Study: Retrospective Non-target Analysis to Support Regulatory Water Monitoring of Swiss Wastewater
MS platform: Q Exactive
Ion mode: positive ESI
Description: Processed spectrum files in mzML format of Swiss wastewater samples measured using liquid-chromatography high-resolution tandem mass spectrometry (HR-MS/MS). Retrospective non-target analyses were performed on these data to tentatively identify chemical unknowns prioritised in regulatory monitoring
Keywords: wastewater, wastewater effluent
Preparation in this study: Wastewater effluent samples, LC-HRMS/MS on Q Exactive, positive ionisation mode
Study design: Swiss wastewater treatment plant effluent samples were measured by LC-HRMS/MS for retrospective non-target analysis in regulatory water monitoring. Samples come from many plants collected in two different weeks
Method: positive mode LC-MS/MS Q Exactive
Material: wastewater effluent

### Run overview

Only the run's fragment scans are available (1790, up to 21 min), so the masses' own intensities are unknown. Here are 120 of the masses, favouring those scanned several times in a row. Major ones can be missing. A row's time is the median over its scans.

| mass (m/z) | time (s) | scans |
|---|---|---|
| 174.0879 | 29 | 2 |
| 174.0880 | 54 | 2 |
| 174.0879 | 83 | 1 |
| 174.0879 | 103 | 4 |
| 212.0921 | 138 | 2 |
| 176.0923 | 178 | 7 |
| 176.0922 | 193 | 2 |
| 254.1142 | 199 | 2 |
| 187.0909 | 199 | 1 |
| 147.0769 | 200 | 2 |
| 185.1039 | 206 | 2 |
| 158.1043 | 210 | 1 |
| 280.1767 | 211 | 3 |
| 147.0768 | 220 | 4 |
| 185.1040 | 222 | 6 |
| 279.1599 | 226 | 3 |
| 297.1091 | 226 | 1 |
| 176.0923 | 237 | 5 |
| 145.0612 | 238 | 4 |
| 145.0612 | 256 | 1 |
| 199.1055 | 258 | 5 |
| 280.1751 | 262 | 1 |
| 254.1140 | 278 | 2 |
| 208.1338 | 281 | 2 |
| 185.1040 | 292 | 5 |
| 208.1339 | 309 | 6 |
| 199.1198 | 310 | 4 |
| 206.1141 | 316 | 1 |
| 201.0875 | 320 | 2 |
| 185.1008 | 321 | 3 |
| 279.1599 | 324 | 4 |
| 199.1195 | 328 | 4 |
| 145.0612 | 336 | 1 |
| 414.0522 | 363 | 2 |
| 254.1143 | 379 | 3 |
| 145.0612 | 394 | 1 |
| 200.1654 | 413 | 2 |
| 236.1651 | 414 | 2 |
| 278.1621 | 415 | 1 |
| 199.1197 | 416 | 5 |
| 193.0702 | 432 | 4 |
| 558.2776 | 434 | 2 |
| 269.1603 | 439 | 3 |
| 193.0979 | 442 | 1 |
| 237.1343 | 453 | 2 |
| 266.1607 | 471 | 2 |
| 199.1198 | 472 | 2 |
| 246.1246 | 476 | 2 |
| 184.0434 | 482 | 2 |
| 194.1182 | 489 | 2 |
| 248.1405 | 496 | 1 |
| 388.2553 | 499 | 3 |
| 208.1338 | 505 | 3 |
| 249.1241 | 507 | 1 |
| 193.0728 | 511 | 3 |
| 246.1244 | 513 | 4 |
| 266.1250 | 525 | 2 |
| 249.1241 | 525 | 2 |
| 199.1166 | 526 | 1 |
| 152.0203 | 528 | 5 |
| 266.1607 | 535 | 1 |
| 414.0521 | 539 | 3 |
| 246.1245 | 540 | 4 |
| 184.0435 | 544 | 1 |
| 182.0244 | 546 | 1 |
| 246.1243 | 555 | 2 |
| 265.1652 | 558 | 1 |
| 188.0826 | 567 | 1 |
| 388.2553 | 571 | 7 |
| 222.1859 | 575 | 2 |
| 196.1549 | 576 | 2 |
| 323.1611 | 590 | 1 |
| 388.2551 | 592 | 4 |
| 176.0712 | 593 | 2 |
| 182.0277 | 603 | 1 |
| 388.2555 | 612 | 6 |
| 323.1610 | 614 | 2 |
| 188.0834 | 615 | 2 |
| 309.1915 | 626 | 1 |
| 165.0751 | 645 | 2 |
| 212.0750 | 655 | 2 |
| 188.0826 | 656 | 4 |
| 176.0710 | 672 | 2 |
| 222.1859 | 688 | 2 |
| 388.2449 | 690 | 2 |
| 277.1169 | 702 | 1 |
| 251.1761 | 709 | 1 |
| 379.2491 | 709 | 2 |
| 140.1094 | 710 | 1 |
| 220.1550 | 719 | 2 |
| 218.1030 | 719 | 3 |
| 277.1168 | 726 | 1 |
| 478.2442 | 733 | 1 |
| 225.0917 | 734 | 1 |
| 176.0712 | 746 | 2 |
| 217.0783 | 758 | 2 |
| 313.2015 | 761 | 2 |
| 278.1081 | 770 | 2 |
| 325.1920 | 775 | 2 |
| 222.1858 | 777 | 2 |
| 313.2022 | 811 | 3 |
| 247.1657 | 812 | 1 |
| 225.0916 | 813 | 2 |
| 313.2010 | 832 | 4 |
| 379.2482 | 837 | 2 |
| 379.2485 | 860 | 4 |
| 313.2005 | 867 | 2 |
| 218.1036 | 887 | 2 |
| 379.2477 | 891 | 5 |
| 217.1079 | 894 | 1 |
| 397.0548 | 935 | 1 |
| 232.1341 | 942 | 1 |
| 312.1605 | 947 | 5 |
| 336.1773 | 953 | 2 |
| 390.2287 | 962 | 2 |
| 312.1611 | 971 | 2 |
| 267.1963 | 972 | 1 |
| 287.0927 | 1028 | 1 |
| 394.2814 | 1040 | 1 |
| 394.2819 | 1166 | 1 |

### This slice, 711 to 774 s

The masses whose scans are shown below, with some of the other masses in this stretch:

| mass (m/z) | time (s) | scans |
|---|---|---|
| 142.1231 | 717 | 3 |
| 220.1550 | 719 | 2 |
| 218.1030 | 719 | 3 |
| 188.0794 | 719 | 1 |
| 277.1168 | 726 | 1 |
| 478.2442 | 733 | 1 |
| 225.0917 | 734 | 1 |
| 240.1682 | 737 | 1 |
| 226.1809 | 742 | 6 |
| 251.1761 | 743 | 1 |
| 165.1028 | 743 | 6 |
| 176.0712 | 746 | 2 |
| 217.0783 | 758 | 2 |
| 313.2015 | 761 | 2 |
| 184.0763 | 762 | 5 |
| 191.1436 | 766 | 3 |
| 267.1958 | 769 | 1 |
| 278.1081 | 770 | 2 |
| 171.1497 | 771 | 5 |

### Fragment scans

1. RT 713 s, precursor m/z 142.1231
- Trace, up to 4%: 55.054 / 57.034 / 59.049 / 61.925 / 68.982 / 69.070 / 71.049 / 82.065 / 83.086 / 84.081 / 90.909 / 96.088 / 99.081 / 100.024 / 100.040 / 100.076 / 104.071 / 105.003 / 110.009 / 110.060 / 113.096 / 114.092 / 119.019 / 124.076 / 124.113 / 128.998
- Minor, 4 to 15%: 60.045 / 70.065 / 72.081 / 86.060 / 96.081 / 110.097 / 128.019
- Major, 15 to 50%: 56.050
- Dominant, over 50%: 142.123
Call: The ion is C8H16NO+. (p = 1.00).
Annotated peaks: 55.054: C4H7+ loss of C4H9NO; 56.050: C3H6N+ loss of C5H10O; 57.034: C3H5O+ loss of C5H11N; 59.049: C3H7O+ loss of C5H9N; 60.045: C2H6NO+ loss of C6H10; 69.070: C5H9+ loss of C3H7NO; 70.065: C4H8N+ loss of C4H8O; 71.049: C4H7O+ loss of C4H9N; 72.081: C4H10N+ loss of C4H6O; 82.065: C5H8N+ loss of C3H8O; 83.086: C6H11+ loss of C2H5NO; 84.081: C5H10N+ loss of C3H6O; 86.060: C4H8NO+ loss of C4H8; 96.081: C6H10N+ loss of C2H6O; 99.081: C6H11O+ loss of C2H5N; 100.076: C5H10NO+ loss of C3H6; 110.097: C7H12N+ loss of CH4O; 113.096: C7H13O+ loss of CH3N; 114.092: C6H12NO+ loss of C2H4; 124.113: C8H14N+ loss of H2O; 142.123: precursor

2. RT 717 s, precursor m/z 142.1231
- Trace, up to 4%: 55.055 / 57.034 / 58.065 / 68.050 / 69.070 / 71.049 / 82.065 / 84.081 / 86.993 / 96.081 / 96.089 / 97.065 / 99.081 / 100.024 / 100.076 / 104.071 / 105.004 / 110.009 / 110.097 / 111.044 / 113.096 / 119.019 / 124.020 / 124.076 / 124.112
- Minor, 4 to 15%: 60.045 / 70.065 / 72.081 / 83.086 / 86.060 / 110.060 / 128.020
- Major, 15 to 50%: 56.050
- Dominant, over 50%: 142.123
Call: The ion is C8H16NO+. (p = 1.00).
Annotated peaks: 55.055: C4H7+ loss of C4H9NO; 56.050: C3H6N+ loss of C5H10O; 60.045: C2H6NO+ loss of C6H10; 68.050: C4H6N+ loss of C4H10O; 69.070: C5H9+ loss of C3H7NO; 70.065: C4H8N+ loss of C4H8O; 71.049: C4H7O+ loss of C4H9N; 72.081: C4H10N+ loss of C4H6O; 82.065: C5H8N+ loss of C3H8O; 83.086: C6H11+ loss of C2H5NO; 84.081: C5H10N+ loss of C3H6O; 86.060: C4H8NO+ loss of C4H8; 96.081: C6H10N+ loss of C2H6O; 97.065: C6H9O+ loss of C2H7N; 99.081: C6H11O+ loss of C2H5N; 100.076: C5H10NO+ loss of C3H6; 110.097: C7H12N+ loss of CH4O; 113.096: C7H13O+ loss of CH3N; 124.112: C8H14N+ loss of H2O; 142.123: precursor

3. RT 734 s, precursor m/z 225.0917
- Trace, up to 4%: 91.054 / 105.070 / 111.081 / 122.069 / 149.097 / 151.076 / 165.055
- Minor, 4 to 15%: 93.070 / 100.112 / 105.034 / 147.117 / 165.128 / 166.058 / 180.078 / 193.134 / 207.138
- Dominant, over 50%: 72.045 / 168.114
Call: Tentative composition C15H13O2+. The call may need more than this one scan. Some main peaks are unassigned, so the spectrum may be mixed.

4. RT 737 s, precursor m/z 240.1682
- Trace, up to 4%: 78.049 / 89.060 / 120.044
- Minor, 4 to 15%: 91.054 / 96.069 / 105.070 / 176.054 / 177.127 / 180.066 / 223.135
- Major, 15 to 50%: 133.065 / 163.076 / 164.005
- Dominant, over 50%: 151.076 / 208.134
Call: Unknown.

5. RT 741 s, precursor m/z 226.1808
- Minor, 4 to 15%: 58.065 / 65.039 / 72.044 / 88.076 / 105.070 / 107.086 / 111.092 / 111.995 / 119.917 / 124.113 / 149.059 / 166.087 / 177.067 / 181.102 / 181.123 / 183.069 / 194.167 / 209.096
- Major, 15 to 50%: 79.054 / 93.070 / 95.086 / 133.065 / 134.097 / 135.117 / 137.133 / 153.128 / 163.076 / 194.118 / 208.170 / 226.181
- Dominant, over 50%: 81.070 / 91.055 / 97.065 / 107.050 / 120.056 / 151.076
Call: The ion is C13H24NO2+. This scan alone may not settle the call. (p = 0.97).
Annotated peaks: 58.065: C3H8N+; 65.039: C5H5+; 72.044: C3H6NO+; 79.054: C6H7+; 81.070: C6H9+; 88.076: C4H10NO+; 91.055: C7H7+; 93.070: C7H9+; 95.086: C7H11+; 97.065: C6H9O+; 105.070: C8H9+; 107.050: C7H7O+; 107.086: C8H11+; 124.113: C8H14N+; 135.117: C10H15+ loss of C3H9NO2; 137.133: C10H17+ loss of C3H7NO2; 153.128: C10H17O+ loss of C3H7NO; 181.123: C11H17O2+ loss of C2H7N; 208.170: C13H22NO+ loss of H2O; 226.181: precursor

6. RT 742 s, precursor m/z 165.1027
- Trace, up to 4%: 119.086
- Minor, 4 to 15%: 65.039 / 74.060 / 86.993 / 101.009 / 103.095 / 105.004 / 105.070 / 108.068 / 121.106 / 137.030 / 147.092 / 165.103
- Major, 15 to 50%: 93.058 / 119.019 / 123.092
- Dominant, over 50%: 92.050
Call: [M+H]+ of C9H12N2O; a weak lead is N-methyl-N'-phenylacetohydrazide, CC(=O)N(C)Nc1ccccc1 or something close to it. (p = 0.53).
Possible structures for C9H12N2O [M+H]+ (probability): N-methyl-N'-phenylacetohydrazide, CC(=O)N(C)Nc1ccccc1 (0.18); other (0.82)
Annotated peaks: 65.039: C5H5+; 74.060: C3H8NO+ loss of C6H5N; 92.050: C6H6N+ loss of C3H7NO; 93.058: C6H7N+•; 105.070: C8H9+ loss of CH4N2O; 108.068: C6H8N2+•; 123.092: C7H11N2+ loss of C2H2O; 147.092: C9H11N2+ loss of H2O; 165.103: precursor

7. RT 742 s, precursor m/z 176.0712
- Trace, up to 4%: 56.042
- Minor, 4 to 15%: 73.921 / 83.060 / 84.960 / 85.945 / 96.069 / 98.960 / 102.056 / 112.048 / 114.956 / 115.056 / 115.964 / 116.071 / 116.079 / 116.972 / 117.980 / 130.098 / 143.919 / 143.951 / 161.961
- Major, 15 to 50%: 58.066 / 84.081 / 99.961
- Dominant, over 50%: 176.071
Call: The ion is C10H10NO2+. This scan alone may not settle the call.

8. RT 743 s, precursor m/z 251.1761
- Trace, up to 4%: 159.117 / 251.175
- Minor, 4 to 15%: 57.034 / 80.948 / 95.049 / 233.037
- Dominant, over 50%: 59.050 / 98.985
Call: Tentative composition C14H23N2O2+. Some main peaks are unassigned, so the spectrum may be mixed.

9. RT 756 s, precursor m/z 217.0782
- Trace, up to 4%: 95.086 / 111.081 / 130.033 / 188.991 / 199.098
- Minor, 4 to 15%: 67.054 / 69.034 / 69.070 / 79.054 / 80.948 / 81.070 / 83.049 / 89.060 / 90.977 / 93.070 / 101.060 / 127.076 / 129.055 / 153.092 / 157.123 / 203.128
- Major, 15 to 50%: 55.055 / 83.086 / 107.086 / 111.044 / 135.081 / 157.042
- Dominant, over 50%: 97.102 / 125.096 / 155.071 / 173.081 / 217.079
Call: Tentative composition C13H14OP+. The call may need more than this one scan.

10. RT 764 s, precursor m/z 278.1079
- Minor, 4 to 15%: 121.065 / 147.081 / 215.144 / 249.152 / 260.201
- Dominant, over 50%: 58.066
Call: Small ions: 58.066 C3H8N+.

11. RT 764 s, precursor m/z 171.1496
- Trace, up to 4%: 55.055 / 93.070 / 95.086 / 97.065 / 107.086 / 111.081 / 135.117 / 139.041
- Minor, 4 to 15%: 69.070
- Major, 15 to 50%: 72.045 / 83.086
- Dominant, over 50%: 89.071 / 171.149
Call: Tentatively 3-Cyclohexyl-1,1-dimethylurea, CN(C)C(=O)NC1CCCCC1 (C9H18N2O, [M+H]+). (p = 0.64).
Possible structures for C9H18N2O [M+H]+ (probability): 3-Cyclohexyl-1,1-dimethylurea, CN(C)C(=O)NC1CCCCC1 (0.64); other (0.36)
Annotated peaks: 55.055: C4H7+; 69.070: C5H9+; 72.045: C3H6NO+ loss of C6H13N; 83.086: C6H11+ loss of C3H8N2O; 89.071: C3H9N2O+ loss of C6H10; 93.070: C7H9+; 97.065: C6H9O+ loss of C3H10N2; 111.081: C7H11O+ loss of C2H8N2; 171.149: precursor

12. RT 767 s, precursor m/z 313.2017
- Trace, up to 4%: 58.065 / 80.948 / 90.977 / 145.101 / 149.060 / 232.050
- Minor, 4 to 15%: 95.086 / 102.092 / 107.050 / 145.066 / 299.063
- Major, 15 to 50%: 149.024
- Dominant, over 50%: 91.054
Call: Tentative composition C17H29O5+. The call may need more than this one scan. (p = 0.63).
Annotated peaks: 91.054: C7H7+; 95.086: C7H11+; 107.050: C7H7O+; 145.066: C10H9O+; 149.024: C8H5O3+

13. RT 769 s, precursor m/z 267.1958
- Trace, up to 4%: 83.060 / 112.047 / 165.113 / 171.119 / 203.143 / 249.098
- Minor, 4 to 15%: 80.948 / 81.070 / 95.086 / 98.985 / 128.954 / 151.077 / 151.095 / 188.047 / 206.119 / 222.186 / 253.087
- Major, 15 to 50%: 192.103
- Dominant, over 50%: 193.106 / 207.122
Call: Tentative composition C16H27O3+. The call may need more than this one scan. Some main peaks are unassigned, so the spectrum may be mixed.

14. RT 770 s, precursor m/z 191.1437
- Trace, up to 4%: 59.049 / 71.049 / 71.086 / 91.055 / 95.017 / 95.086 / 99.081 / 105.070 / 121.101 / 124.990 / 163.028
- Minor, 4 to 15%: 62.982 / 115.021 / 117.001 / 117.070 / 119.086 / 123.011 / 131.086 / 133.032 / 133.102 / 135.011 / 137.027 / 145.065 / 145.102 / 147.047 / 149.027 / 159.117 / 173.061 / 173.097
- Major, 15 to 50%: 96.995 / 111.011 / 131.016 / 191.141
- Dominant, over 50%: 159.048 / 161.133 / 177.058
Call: Tentative composition C13H19O+. Some main peaks are unassigned, so the spectrum may be mixed.

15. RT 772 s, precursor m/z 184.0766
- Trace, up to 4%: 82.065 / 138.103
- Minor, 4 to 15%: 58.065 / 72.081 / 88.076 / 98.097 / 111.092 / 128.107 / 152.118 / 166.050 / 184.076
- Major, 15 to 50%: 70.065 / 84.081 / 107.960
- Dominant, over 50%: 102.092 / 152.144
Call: Small ions: 111.092 C6H11N2+, 88.076 C4H10NO+, 58.065 C3H8N+.

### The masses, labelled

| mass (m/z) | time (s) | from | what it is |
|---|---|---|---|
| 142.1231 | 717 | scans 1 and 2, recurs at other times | C8H16NO+ (perhaps background, or a peak's tail) |
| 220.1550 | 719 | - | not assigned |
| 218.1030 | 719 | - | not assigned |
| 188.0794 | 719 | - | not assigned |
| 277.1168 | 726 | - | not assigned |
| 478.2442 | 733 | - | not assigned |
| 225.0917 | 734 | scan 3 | tentatively C15H13O2+ (the spectrum may be mixed) |
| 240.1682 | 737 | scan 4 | not assigned |
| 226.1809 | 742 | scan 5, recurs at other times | probably C13H24NO2+ (perhaps background, or a peak's tail) |
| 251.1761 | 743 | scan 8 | tentatively C14H23N2O2+ (the spectrum may be mixed) |
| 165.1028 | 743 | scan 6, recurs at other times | tentatively N-methyl-N'-phenylacetohydrazide or an isomer, C9H12N2O [M+H]+ (perhaps background, or a peak's tail) |
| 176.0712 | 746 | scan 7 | probably C10H10NO2+ |
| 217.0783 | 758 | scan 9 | tentatively C13H14OP+ |
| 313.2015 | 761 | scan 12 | tentatively C17H29O5+ |
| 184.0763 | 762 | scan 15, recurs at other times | not assigned (perhaps background, or a peak's tail) |
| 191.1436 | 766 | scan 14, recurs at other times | tentatively C13H19O+ (the spectrum may be mixed) (perhaps background, or a peak's tail) |
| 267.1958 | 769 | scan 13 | tentatively C16H27O3+ (the spectrum may be mixed) |
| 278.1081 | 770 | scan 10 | not assigned |
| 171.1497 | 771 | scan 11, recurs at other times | tentatively 3-Cyclohexyl-1,1-dimethylurea, C9H18N2O [M+H]+ (perhaps background, or a peak's tail) |